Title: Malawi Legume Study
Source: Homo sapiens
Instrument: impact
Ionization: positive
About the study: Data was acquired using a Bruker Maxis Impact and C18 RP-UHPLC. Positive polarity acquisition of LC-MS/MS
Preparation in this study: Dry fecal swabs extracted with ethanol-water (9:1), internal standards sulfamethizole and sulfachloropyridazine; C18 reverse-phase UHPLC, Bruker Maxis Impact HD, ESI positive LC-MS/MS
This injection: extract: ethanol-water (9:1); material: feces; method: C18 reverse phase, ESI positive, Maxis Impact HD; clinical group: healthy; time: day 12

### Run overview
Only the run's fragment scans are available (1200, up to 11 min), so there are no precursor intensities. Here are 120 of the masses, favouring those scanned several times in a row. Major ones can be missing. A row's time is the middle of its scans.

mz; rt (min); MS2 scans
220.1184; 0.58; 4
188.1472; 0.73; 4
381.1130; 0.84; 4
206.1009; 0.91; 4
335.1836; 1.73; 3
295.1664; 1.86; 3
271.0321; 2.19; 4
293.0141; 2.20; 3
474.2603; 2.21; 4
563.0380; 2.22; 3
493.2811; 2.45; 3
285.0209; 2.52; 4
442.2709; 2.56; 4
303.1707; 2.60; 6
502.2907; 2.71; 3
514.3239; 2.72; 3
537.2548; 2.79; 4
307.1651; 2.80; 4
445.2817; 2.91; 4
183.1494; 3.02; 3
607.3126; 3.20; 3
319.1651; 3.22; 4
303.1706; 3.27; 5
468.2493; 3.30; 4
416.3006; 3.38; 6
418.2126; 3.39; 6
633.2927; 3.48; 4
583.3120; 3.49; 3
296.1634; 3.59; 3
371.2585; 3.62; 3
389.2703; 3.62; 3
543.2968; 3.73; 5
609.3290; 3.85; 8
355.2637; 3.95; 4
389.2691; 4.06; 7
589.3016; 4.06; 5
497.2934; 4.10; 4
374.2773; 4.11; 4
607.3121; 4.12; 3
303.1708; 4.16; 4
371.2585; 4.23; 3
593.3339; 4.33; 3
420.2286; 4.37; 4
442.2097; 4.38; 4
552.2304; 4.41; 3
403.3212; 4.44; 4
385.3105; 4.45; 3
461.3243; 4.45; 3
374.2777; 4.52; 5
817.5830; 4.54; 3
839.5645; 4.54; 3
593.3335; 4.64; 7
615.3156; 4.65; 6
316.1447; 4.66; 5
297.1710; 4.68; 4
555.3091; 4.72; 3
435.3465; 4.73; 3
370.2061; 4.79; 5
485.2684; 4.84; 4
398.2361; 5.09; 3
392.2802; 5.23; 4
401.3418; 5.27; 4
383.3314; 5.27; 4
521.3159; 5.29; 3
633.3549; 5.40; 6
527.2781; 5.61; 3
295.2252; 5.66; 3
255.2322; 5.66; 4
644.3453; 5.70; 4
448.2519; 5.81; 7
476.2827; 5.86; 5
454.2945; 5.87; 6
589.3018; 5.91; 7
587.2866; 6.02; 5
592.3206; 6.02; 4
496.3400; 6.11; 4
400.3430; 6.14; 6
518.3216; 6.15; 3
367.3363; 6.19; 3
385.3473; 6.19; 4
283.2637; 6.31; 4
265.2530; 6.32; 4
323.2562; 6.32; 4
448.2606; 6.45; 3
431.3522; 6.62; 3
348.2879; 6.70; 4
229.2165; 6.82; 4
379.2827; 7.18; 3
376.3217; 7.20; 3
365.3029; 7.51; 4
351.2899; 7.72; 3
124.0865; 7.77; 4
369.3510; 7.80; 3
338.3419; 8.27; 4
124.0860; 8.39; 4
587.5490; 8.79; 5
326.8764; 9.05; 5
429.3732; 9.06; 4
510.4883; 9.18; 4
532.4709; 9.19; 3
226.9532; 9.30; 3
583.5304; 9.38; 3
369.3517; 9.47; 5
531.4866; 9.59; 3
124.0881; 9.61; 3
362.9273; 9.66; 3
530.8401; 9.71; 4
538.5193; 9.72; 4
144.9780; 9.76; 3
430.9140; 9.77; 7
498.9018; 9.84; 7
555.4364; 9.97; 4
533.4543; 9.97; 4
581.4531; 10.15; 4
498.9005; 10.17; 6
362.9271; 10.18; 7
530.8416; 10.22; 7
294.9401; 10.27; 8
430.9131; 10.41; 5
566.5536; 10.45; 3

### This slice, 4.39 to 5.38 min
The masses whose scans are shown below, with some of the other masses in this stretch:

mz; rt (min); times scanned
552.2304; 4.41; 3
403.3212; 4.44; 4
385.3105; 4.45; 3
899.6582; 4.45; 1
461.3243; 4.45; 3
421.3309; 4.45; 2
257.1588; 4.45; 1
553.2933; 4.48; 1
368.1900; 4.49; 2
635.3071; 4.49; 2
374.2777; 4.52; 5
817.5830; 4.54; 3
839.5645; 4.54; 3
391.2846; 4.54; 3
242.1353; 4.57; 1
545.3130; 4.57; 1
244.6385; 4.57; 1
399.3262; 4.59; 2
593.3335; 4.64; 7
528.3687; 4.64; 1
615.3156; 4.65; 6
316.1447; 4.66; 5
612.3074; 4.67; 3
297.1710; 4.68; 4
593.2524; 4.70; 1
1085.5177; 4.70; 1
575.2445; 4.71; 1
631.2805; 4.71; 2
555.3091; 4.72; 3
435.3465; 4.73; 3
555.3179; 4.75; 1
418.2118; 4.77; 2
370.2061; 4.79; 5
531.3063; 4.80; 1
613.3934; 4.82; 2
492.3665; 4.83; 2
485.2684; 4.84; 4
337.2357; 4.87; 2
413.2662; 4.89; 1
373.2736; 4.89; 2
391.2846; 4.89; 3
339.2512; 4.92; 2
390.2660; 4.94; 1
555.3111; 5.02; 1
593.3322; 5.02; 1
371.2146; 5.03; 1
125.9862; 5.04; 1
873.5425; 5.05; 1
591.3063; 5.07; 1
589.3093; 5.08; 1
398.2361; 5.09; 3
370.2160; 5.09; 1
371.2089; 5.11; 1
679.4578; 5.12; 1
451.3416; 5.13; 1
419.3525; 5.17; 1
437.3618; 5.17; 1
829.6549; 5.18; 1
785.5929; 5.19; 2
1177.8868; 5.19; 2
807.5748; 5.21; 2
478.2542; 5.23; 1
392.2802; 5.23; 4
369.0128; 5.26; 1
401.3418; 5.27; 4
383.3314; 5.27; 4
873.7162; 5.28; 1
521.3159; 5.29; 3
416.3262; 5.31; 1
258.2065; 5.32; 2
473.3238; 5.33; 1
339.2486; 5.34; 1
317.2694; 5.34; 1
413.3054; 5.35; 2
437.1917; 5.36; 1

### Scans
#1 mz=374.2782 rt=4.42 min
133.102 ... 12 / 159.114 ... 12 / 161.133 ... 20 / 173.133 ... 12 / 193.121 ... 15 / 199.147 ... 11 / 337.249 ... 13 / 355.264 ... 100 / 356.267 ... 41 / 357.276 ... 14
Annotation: Candidate ion formulas, none certain: C22H36N3O2+ 0.66. The first would be C22H35N3O2 as [M+H]+. Under C22H36N3O2+: peaks explained: 199.147 C15H19+, 173.133 C13H17+, 161.133 C12H17+, 159.114 C7H15N2O2+, 133.102 C10H13+.

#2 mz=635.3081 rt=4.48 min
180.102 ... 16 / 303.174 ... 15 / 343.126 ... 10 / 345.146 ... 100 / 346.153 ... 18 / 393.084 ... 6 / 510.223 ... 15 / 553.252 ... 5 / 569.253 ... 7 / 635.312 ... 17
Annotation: Ion C34H43N4O8+, likely [M+H]+ of C34H42N4O8; structure open.
Fragment ions: 180.102 C10H14NO2+; 303.174 C22H23O+; 345.146 C18H21N2O5+; 393.084 C19H13N4O6+; 510.223 C27H32N3O7+; 553.252 C30H37N2O8+ (C4H6N2 lost); 635.312 C34H43N4O8+ (precursor)

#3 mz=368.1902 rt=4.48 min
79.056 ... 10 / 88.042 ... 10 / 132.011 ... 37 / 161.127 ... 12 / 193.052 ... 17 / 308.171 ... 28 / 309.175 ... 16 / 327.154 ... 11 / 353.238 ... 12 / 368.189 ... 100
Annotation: Best ion formula, uncertain: C19H30NO4S+. The call may need more than this one scan.

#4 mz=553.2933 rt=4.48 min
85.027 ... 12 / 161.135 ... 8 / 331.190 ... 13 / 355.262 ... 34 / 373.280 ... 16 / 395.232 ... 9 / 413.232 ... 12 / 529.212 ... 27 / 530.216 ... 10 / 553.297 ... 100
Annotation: No confident match or formula.

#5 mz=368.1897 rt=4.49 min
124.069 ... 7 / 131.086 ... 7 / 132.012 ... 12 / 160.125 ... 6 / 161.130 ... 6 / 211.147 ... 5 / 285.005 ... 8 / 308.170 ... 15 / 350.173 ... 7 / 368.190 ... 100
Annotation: Neutral losses: C2H4O2 to 308.170. Fragments with one fitting formula: 131.086 C10H11+.

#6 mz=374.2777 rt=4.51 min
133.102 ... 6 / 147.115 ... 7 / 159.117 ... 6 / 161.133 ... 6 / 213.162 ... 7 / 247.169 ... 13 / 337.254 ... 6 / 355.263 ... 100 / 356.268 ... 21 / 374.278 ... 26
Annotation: Candidate ion formulas, none certain: C22H36N3O2+ 0.60. The first would be C22H35N3O2 as [M+H]+. Under C22H36N3O2+: fragments: 247.169 C16H23O2+, 161.133 C12H17+, 159.117 C12H15+, 133.102 C10H13+.

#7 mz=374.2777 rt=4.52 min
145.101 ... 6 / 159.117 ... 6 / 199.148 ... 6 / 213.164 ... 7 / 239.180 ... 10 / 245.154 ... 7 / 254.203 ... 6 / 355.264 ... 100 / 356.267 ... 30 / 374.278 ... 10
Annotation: Candidate ion formulas, none certain: C22H36N3O2+ 0.67. The first would be C22H35N3O2 as [M+H]+. Under C22H36N3O2+: peaks explained: 245.154 C16H21O2+, 239.180 C18H23+, 213.164 C16H21+, 199.148 C15H19+, 159.117 C12H15+, 145.101 C11H13+.

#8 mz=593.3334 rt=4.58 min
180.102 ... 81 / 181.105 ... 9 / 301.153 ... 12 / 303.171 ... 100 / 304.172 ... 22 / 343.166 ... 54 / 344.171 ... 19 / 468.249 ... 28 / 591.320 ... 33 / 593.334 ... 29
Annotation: Ion C33H45N4O6+, likely [M+H]+ of C33H44N4O6; structure open. Class: Tetrapyrroles and derivatives.
Chance of each structure for C33H44N4O6 [M+H]+: Urobilinogen, CCC1=C(C)C(Cc2[nH]c(Cc3[nH]c(CC4NC(=O)C(C)=C4CC)c(C)c3CCC(=O)O)c(CCC(=O)O)c2C)NC1=O (0.47); CCC1=C(C)C(Cc2[nH]c(Cc3[nH]c(CC4NC(=O)C(CC)=C4C)c(C)c3CCC(=O)O)c(CCC(=O)O)c2C)NC1=O (0.14); something else (0.39)
Fragment ions: 180.102 C10H14NO2+; 303.171 C17H23N2O3+; 343.166 C19H23N2O4+; 468.249 C26H34N3O5+; 593.334 C33H45N4O6+ (precursor)

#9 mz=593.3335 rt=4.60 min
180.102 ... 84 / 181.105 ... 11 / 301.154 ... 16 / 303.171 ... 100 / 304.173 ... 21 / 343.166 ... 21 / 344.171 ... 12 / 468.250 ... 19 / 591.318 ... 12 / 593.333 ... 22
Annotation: Ion C33H45N4O6+, likely [M+H]+ of C33H44N4O6; structure open.
Chance of each structure for C33H44N4O6 [M+H]+: Urobilinogen, CCC1=C(C)C(Cc2[nH]c(Cc3[nH]c(CC4NC(=O)C(C)=C4CC)c(C)c3CCC(=O)O)c(CCC(=O)O)c2C)NC1=O (0.47); CCC1=C(C)C(Cc2[nH]c(Cc3[nH]c(CC4NC(=O)C(CC)=C4C)c(C)c3CCC(=O)O)c(CCC(=O)O)c2C)NC1=O (0.14); something else (0.39)
Fragment ions: 180.102 C10H14NO2+; 301.154 C17H21N2O3+; 303.171 C17H23N2O3+; 343.166 C19H23N2O4+; 593.333 C33H45N4O6+ (precursor)

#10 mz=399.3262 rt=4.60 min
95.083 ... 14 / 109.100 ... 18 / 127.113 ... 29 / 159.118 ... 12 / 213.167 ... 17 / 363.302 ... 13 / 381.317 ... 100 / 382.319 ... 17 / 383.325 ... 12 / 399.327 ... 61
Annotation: Ion formula C27H43O2+; adduct and structure open. Class: Steroids and steroid derivatives.
Chance of each structure for C27H44O3 [M+H-H2O]+: epoxy-7alpha-hydroxycholesterol, CC(CCC1OC1(C)C)C1CCC2C3C(O)C=C4CC(O)CCC4(C)C3CCC12C (0.15); Calcitriol, C=C1C(=CC=C2CCCC3(C)C2CCC3C(C)CCCC(C)(C)O)CC(O)CC1O (0.12); Secalciferol, C=C1CCC(O)CC1=CC=C1CCCC2(C)C1CCC2C(C)CCC(O)C(C)(C)O (0.11); Tacalcitol, C=C1C(=CC=C2CCCC3(C)C2CCC3C(C)CCC(O)C(C)C)CC(O)CC1O (0.04); something else (0.58)
Fragment ions: 109.100 C8H13+; 159.118 C12H15+; 381.317 C27H41O+ (H2O lost); 399.327 C27H43O2+ (precursor)

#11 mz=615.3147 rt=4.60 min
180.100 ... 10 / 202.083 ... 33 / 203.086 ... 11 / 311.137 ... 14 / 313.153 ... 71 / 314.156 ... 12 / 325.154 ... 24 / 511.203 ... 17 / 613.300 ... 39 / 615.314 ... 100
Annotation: Comes out with scan 8, and the two masses fit one molecule, C33H44N4O6, as [M+H]+ there and [M+Na]+ here. Tentatively Urobilinogen, CCC1=C(C)C(Cc2[nH]c(Cc3[nH]c(CC4NC(=O)C(C)=C4CC)c(C)c3CCC(=O)O)c(CCC(=O)O)c2C)NC1=O (C33H44N4O6, [M+Na]+).
Chance of each structure for C33H44N4O6 [M+Na]+: Urobilinogen, CCC1=C(C)C(Cc2[nH]c(Cc3[nH]c(CC4NC(=O)C(C)=C4CC)c(C)c3CCC(=O)O)c(CCC(=O)O)c2C)NC1=O (0.62); CCC1=C(C)C(Cc2[nH]c(Cc3[nH]c(CC4NC(=O)C(CC)=C4C)c(C)c3CCC(=O)O)c(CCC(=O)O)c2C)NC1=O (0.07); something else (0.31)
Fragment ions: 180.100 C8H15NNaO2+; 615.314 C33H44N4NaO6+ (precursor)

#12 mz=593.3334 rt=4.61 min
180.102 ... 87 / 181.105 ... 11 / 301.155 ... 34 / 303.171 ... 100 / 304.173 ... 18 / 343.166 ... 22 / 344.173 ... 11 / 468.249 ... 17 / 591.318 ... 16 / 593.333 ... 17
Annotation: Comes out with scan 11, and together they fit one molecule, C33H44N4O6, as [M+Na]+ there and [M+H]+ here. So this ion is probably C33H45N4O6+.
Chance of each structure for C33H44N4O6 [M+H]+: Urobilinogen, CCC1=C(C)C(Cc2[nH]c(Cc3[nH]c(CC4NC(=O)C(C)=C4CC)c(C)c3CCC(=O)O)c(CCC(=O)O)c2C)NC1=O (0.47); CCC1=C(C)C(Cc2[nH]c(Cc3[nH]c(CC4NC(=O)C(CC)=C4C)c(C)c3CCC(=O)O)c(CCC(=O)O)c2C)NC1=O (0.14); something else (0.39)
Fragment ions: 180.102 C10H14NO2+; 301.155 C17H21N2O3+; 303.171 C17H23N2O3+; 343.166 C19H23N2O4+; 468.249 C26H34N3O5+; 593.333 C33H45N4O6+ (precursor)

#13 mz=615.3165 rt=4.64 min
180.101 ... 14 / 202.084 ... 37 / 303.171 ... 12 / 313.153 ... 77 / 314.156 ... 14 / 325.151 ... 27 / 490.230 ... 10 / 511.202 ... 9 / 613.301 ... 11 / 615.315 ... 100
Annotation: Comes out with scan 8, and together they fit one molecule, C33H44N4O6, as [M+H]+ there and [M+Na]+ here. Tentatively Urobilinogen, CCC1=C(C)C(Cc2[nH]c(Cc3[nH]c(CC4NC(=O)C(C)=C4CC)c(C)c3CCC(=O)O)c(CCC(=O)O)c2C)NC1=O (C33H44N4O6, [M+Na]+).
Chance of each structure for C33H44N4O6 [M+Na]+: Urobilinogen, CCC1=C(C)C(Cc2[nH]c(Cc3[nH]c(CC4NC(=O)C(C)=C4CC)c(C)c3CCC(=O)O)c(CCC(=O)O)c2C)NC1=O (0.53); CCC1=C(C)C(Cc2[nH]c(Cc3[nH]c(CC4NC(=O)C(CC)=C4C)c(C)c3CCC(=O)O)c(CCC(=O)O)c2C)NC1=O (0.16); something else (0.31)
Fragment ions: 180.101 C10H14NO2+; 202.084 C10H13NNaO2+; 615.315 C33H44N4NaO6+ (precursor)

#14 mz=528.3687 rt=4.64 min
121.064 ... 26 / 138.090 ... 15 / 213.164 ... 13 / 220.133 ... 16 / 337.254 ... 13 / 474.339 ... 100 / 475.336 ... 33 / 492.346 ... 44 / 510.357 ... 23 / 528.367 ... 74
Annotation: Ion C32H50NO5+, likely [M+H]+ of C32H49NO5; structure open.
Chance of each structure for C32H49NO5 [M+H]+: COc1ccc(CNC(=O)CCC(C)C2CCC3C4C(O)CC5CC(O)CCC5(C)C4CC(O)C23C)cc1 (0.06); Cholyl Tyramine, CC(CCC(=O)NCCc1ccc(O)cc1)C1CCC2C3C(O)CC4CC(O)CCC4(C)C3CC(O)C12C (in silico) (0.05); COc1ccccc1CNC(=O)CCC(C)C1CCC2C3C(O)CC4CC(O)CCC4(C)C3CC(O)C12C (0.05); something else (0.84)
Fragment ions: 121.064 C8H9O+; 138.090 C8H12NO+; 213.164 C16H21+; 220.133 C13H18NO2+; 337.254 C24H33O+; 474.339 C32H44NO2+ (3 H2O lost); 492.346 C32H46NO3+ (2 H2O lost); 510.357 C32H48NO4+ (H2O lost); 528.367 C32H50NO5+ (precursor)

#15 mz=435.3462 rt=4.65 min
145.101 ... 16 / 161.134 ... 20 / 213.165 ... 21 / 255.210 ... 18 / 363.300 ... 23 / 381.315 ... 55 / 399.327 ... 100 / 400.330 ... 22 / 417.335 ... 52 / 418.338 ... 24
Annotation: Ion formula C27H47O4+; adduct and structure open.
Fragment ions: 145.101 C11H13+; 213.165 C16H21+; 381.315 C27H41O+ (3 H2O lost); 399.327 C27H43O2+ (2 H2O lost); 417.335 C27H45O3+ (H2O lost)

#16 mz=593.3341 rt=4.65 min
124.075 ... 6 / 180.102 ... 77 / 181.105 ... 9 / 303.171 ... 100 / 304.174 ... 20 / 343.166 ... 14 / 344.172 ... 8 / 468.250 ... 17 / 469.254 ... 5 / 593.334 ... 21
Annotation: Elutes with scan 11, and together they fit one molecule, C33H44N4O6, as [M+Na]+ there and [M+H]+ here. So this ion is probably C33H45N4O6+.
Chance of each structure for C33H44N4O6 [M+H]+: Urobilinogen, CCC1=C(C)C(Cc2[nH]c(Cc3[nH]c(CC4NC(=O)C(C)=C4CC)c(C)c3CCC(=O)O)c(CCC(=O)O)c2C)NC1=O (0.47); CCC1=C(C)C(Cc2[nH]c(Cc3[nH]c(CC4NC(=O)C(CC)=C4C)c(C)c3CCC(=O)O)c(CCC(=O)O)c2C)NC1=O (0.14); something else (0.39)
Fragment ions: 124.075 C7H10NO+; 180.102 C10H14NO2+; 303.171 C17H23N2O3+; 343.166 C19H23N2O4+; 593.334 C33H45N4O6+ (precursor)

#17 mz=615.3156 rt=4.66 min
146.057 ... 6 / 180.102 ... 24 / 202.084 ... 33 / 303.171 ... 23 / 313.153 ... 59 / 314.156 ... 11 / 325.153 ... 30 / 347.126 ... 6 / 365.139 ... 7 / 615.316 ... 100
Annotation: Comes out with scan 8, and the two masses fit one molecule, C33H44N4O6, as [M+H]+ there and [M+Na]+ here. Tentatively Urobilinogen, CCC1=C(C)C(Cc2[nH]c(Cc3[nH]c(CC4NC(=O)C(C)=C4CC)c(C)c3CCC(=O)O)c(CCC(=O)O)c2C)NC1=O (C33H44N4O6, [M+Na]+). Class: Tetrapyrroles and derivatives.
Chance of each structure for C33H44N4O6 [M+Na]+: Urobilinogen, CCC1=C(C)C(Cc2[nH]c(Cc3[nH]c(CC4NC(=O)C(C)=C4CC)c(C)c3CCC(=O)O)c(CCC(=O)O)c2C)NC1=O (0.53); CCC1=C(C)C(Cc2[nH]c(Cc3[nH]c(CC4NC(=O)C(CC)=C4C)c(C)c3CCC(=O)O)c(CCC(=O)O)c2C)NC1=O (0.16); something else (0.31)
Fragment ions: 146.057 C7H9NNaO+; 180.102 C10H14NO2+; 615.316 C33H44N4NaO6+ (precursor)

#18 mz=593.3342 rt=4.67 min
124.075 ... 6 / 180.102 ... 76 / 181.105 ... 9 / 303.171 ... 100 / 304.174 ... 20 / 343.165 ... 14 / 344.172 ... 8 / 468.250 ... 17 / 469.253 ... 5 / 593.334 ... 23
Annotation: Comes out with scan 11, and the two masses fit one molecule, C33H44N4O6, as [M+Na]+ there and [M+H]+ here. The ion is then C33H45N4O6+.
Chance of each structure for C33H44N4O6 [M+H]+: Urobilinogen, CCC1=C(C)C(Cc2[nH]c(Cc3[nH]c(CC4NC(=O)C(C)=C4CC)c(C)c3CCC(=O)O)c(CCC(=O)O)c2C)NC1=O (0.47); CCC1=C(C)C(Cc2[nH]c(Cc3[nH]c(CC4NC(=O)C(CC)=C4C)c(C)c3CCC(=O)O)c(CCC(=O)O)c2C)NC1=O (0.14); something else (0.39)
Fragment ions: 124.075 C7H10NO+; 180.102 C10H14NO2+; 303.171 C17H23N2O3+; 343.165 C19H23N2O4+; 593.334 C33H45N4O6+ (precursor)

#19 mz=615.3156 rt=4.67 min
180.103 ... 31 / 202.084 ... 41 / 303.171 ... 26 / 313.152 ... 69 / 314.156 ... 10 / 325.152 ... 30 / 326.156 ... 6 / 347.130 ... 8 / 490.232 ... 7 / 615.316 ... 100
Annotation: Comes out with scan 8, and together they fit one molecule, C33H44N4O6, as [M+H]+ there and [M+Na]+ here. Tentatively Urobilinogen, CCC1=C(C)C(Cc2[nH]c(Cc3[nH]c(CC4NC(=O)C(C)=C4CC)c(C)c3CCC(=O)O)c(CCC(=O)O)c2C)NC1=O (C33H44N4O6, [M+Na]+).
Chance of each structure for C33H44N4O6 [M+Na]+: Urobilinogen, CCC1=C(C)C(Cc2[nH]c(Cc3[nH]c(CC4NC(=O)C(C)=C4CC)c(C)c3CCC(=O)O)c(CCC(=O)O)c2C)NC1=O (0.53); CCC1=C(C)C(Cc2[nH]c(Cc3[nH]c(CC4NC(=O)C(CC)=C4C)c(C)c3CCC(=O)O)c(CCC(=O)O)c2C)NC1=O (0.16); something else (0.31)
Fragment ions: 180.103 C10H14NO2+; 347.130 C22H19O4+; 615.316 C33H44N4NaO6+ (precursor)

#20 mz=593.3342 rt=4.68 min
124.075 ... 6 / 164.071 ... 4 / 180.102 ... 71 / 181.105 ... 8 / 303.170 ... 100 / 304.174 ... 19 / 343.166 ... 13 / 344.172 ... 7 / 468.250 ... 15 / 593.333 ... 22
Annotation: Appears at about the same time as scan 11, and together they fit one molecule, C33H44N4O6, as [M+Na]+ there and [M+H]+ here. So this ion is probably C33H45N4O6+.
Chance of each structure for C33H44N4O6 [M+H]+: Urobilinogen, CCC1=C(C)C(Cc2[nH]c(Cc3[nH]c(CC4NC(=O)C(C)=C4CC)c(C)c3CCC(=O)O)c(CCC(=O)O)c2C)NC1=O (0.47); CCC1=C(C)C(Cc2[nH]c(Cc3[nH]c(CC4NC(=O)C(CC)=C4C)c(C)c3CCC(=O)O)c(CCC(=O)O)c2C)NC1=O (0.14); something else (0.39)
Fragment ions: 124.075 C7H10NO+; 164.071 C9H10NO2+; 180.102 C10H14NO2+; 303.170 C17H23N2O3+; 343.166 C19H23N2O4+; 468.250 C26H34N3O5+; 593.333 C33H45N4O6+ (precursor)

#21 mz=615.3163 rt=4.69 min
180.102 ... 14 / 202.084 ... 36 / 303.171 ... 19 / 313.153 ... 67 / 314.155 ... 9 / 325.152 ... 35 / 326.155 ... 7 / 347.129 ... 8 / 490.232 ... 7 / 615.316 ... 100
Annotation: Comes out with scan 8, and together they fit one molecule, C33H44N4O6, as [M+H]+ there and [M+Na]+ here. Tentatively Urobilinogen, CCC1=C(C)C(Cc2[nH]c(Cc3[nH]c(CC4NC(=O)C(C)=C4CC)c(C)c3CCC(=O)O)c(CCC(=O)O)c2C)NC1=O (C33H44N4O6, [M+Na]+).
Chance of each structure for C33H44N4O6 [M+Na]+: Urobilinogen, CCC1=C(C)C(Cc2[nH]c(Cc3[nH]c(CC4NC(=O)C(C)=C4CC)c(C)c3CCC(=O)O)c(CCC(=O)O)c2C)NC1=O (0.67); CCC1=C(C)C(Cc2[nH]c(Cc3[nH]c(CC4NC(=O)C(CC)=C4C)c(C)c3CCC(=O)O)c(CCC(=O)O)c2C)NC1=O (0.09); something else (0.24)
Fragment ions: 180.102 C10H14NO2+; 202.084 C10H13NNaO2+; 347.129 C22H19O4+; 615.316 C33H44N4NaO6+ (precursor)

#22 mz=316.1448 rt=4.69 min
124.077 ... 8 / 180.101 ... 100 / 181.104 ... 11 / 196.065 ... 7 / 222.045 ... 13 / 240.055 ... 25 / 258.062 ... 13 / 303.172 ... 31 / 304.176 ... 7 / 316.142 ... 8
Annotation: Fragments with one fitting formula: 124.077 C7H10NO+.

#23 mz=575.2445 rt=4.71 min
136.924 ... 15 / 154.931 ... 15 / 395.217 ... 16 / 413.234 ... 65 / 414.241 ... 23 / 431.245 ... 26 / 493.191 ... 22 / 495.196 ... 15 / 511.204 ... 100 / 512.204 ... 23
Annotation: Unknown.

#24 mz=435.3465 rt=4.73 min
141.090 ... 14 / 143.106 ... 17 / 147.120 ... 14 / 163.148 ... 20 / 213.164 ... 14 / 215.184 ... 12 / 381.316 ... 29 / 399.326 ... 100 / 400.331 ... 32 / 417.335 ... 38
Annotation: Ion formula C27H47O4+; adduct and structure open.
Fragment ions: 141.090 C8H13O2+; 143.106 C8H15O2+; 163.148 C12H19+; 213.164 C16H21+; 381.316 C27H41O+ (3 H2O lost); 399.326 C27H43O2+ (2 H2O lost); 417.335 C27H45O3+ (H2O lost)

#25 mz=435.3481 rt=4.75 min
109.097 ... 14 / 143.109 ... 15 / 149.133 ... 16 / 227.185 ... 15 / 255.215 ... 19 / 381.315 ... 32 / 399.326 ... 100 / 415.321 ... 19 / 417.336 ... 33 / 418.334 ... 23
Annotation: Ion formula C27H47O4+; adduct and structure open. Class: Steroids and steroid derivatives.
Chance of each structure for C27H46O4 [M+H]+: CC(CCCC(C)(C)O)C1CCC2C(=CC=C3CC(O)C(C)(O)C(O)C3)CCCC21C (0.09); CC(CCCC(C)(C)O)C1CCC2C(=CC=C3CC(O)C(CO)C(O)C3)CCCC21C (0.05); something else (0.86)
Fragment ions: 149.133 C11H17+; 381.315 C27H41O+ (3 H2O lost); 399.326 C27H43O2+ (2 H2O lost); 417.336 C27H45O3+ (H2O lost)

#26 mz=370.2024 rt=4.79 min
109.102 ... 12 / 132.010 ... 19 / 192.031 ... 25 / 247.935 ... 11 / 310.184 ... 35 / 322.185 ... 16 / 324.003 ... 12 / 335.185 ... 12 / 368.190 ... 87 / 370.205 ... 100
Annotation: Fragments with one fitting formula: 109.102 C8H13+.

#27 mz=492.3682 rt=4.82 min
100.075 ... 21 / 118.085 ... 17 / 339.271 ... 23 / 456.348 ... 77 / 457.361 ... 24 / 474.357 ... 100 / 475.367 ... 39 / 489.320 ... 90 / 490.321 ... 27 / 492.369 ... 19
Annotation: Ion formula C29H50NO5+; adduct and structure open.
Fragment ions: 100.075 C5H10NO+; 456.348 C29H46NO3+ (2 H2O lost); 474.357 C29H48NO4+ (H2O lost); 492.369 C29H50NO5+ (precursor)

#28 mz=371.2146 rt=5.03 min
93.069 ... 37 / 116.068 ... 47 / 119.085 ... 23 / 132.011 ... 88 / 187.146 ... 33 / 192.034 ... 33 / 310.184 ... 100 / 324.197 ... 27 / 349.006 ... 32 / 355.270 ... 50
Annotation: Unknown.

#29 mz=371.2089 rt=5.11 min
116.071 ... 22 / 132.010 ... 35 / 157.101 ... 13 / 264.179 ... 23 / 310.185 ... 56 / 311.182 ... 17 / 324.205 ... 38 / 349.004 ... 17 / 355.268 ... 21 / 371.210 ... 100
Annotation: Fragments with one fitting formula: 157.101 C12H13+, 116.071 C5H10NO2+.

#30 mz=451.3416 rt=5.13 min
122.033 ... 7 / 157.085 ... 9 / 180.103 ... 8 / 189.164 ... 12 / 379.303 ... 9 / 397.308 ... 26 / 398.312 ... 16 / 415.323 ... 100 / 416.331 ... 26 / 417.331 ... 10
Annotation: Ion formula C27H47O5+; adduct and structure open.
Fragment ions: 157.085 C8H13O3+; 189.164 C14H21+; 397.308 C27H41O2+ (3 H2O lost); 415.323 C27H43O3+ (2 H2O lost)

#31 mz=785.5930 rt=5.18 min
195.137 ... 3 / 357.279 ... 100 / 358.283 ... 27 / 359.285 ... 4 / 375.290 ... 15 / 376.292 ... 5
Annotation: Ion formula C48H81O8+; adduct and structure open. Class: Steroids and steroid derivatives.
Fragment ions: 357.279 C24H37O2+; 375.290 C24H39O3+

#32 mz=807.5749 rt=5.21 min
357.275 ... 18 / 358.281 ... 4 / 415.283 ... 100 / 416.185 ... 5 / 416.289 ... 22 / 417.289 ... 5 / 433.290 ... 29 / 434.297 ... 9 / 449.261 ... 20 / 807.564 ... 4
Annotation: Ion formula C48H80NaO8+; adduct and structure open.
Fragment ions: 357.275 C22H38NaO2+

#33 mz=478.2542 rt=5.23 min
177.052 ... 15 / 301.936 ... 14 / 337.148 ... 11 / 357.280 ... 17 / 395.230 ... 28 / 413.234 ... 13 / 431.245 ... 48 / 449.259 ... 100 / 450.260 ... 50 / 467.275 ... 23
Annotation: Neutral losses: CO to 450.260.

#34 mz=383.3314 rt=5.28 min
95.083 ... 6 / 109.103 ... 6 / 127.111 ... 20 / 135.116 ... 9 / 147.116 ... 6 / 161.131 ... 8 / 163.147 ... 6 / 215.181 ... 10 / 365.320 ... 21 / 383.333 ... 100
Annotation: Ion formula C27H43O+; adduct and structure open.
Fragment ions: 127.111 C8H15O+; 135.116 C10H15+; 147.116 C11H15+; 163.147 C12H19+; 215.181 C16H23+; 365.320 C27H41+ (H2O lost); 383.333 C27H43O+ (precursor)

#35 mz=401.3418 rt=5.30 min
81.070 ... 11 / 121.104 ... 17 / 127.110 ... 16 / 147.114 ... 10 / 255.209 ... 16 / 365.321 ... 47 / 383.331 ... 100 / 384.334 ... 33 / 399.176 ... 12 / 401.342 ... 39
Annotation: Ion formula C27H45O2+; adduct and structure open.
Chance of each structure: alfacalcidol, C=C1C(=CC=C2CCCC3(C)C2CCC3C(C)CCCC(C)C)CC(O)CC1O as [M+H]+ (0.21); 24S,25-dihydroxycholesterol, CC(CCC(O)C(C)(C)O)C1CCC2C3CC=C4CC(O)CCC4(C)C3CCC12C as [M+H-H2O]+ (0.08); 7alpha,25-dihydroxycholesterol, CC(CCCC(C)(C)O)C1CCC2C3C(O)C=C4CC(O)CCC4(C)C3CCC12C as [M+H-H2O]+ (0.07); 25-epoxycholesterol, CC(CCC1OC1(C)C)C1CCC2C3CC=C4CC(O)CCC4(C)C3CCC12C as [M+H]+ (0.07); 3beta-hydroxy-5-cholesten-26-al, CC(C=O)CCCC(C)C1CCC2C3CC=C4CC(O)CCC4(C)C3CCC12C as [M+H]+ (0.06); something else (0.51)
Fragment ions: 81.070 C6H9+; 255.209 C19H27+; 365.321 C27H41+ (2 H2O lost); 383.331 C27H43O+ (H2O lost); 401.342 C27H45O2+ (precursor)

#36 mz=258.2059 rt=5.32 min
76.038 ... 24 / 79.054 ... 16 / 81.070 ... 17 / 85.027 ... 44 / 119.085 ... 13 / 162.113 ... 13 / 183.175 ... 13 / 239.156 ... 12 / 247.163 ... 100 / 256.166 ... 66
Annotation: Best ion formula, uncertain: C14H28NO3+. Much of the strong signal is not assigned to this ion.

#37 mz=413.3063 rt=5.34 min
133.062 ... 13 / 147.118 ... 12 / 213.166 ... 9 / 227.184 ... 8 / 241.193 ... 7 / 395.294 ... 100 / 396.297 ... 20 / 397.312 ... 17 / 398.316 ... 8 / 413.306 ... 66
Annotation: Ion formula C27H41O3+; adduct and structure open.
Chance of each structure for C27H40O3 [M+H]+: CC(CO)CC1=C2CC3C4CC=C5CC(O)CCC5(C)C4CCC3(C)C2C(C)C1=O (0.14); Delta(1),Delta(7)-dafachronic acid, CC(CCCC(C)C1CCC2C3=CCC4CC(=O)C=CC4(C)C3CCC21C)C(=O)O (0.03); something else (0.83)
Fragment ions: 147.118 C11H15+; 395.294 C27H39O2+ (H2O lost); 413.306 C27H41O3+ (precursor)

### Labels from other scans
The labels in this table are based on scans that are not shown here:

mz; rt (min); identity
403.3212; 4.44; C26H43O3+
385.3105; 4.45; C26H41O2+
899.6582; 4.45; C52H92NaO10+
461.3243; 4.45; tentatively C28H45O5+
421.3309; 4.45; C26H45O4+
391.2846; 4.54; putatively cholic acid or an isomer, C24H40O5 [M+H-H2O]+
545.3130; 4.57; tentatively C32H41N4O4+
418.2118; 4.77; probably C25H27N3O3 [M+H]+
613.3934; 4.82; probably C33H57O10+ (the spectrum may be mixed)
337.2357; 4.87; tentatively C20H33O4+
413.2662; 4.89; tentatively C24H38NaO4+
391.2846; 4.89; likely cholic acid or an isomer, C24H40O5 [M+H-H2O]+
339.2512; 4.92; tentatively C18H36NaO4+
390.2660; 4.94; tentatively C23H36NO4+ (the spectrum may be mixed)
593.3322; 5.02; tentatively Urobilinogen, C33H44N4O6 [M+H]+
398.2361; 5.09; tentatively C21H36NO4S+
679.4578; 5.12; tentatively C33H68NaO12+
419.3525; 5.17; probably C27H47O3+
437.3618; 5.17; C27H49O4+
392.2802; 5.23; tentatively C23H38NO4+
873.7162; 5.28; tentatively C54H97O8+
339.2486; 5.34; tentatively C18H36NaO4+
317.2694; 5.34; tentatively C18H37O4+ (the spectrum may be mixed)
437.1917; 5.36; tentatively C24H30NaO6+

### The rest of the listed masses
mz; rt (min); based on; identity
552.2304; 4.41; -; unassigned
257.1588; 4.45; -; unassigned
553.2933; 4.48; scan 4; unassigned
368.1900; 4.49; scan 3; tentatively C19H30NO4S+
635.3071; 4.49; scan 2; probably C34H42N4O8 [M+H]+
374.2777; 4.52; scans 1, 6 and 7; unassigned
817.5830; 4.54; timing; probably [2M+H]+ of the molecule that gives 391.2846 (putatively cholic acid or an isomer)
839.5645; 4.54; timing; probably [2M+Na]+ of the molecule that gives 391.2846 (putatively cholic acid or an isomer)
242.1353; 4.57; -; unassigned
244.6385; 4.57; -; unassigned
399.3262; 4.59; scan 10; C27H43O2+
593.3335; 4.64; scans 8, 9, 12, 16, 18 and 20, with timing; probably [M+H]+ of the molecule that gives 615.3156 (tentatively Urobilinogen)
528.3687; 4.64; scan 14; probably C32H49NO5 [M+H]+
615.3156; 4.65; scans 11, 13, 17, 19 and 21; tentatively Urobilinogen, C33H44N4O6 [M+Na]+
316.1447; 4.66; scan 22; unassigned
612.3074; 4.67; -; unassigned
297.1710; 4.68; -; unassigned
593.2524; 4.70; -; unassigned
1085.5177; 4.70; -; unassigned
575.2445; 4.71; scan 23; unassigned
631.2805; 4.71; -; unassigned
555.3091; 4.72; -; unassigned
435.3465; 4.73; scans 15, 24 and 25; C27H47O4+
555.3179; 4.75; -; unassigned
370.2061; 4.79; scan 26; unassigned
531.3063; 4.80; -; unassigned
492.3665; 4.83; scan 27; C29H50NO5+
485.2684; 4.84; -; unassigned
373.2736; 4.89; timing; probably [M+H-2H2O]+ of the molecule that gives 391.2846 (likely cholic acid or an isomer)
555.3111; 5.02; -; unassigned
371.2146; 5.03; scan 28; unassigned
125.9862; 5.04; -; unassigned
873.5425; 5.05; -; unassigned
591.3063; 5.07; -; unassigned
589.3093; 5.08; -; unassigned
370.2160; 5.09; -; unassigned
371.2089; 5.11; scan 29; unassigned
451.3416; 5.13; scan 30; C27H47O5+
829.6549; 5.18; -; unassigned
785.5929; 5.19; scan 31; C48H81O8+
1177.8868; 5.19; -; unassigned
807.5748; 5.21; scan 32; C48H80NaO8+
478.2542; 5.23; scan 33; unassigned
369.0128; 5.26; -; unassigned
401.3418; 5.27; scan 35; C27H45O2+
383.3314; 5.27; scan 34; C27H43O+
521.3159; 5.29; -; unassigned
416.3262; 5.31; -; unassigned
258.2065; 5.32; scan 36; tentatively C14H28NO3+ (the spectrum may be mixed)
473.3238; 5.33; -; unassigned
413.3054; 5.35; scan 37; C27H41O3+

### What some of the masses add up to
- At 4.54 min, 3 masses probably come from one molecule, putatively cholic acid or an isomer (C24H40O5): 391.2846 [M+H-H2O]+, 817.5830 [2M+H]+ and 839.5645 [2M+Na]+.
- At 4.65 min, 2 masses probably come from one molecule, tentatively Urobilinogen (C33H44N4O6): 615.3156 [M+Na]+ and 593.3335 [M+H]+.
- At 4.89 min, 2 masses probably come from one molecule, likely cholic acid or an isomer (C24H40O5): 391.2846 [M+H-H2O]+ and 373.2736 [M+H-2H2O]+.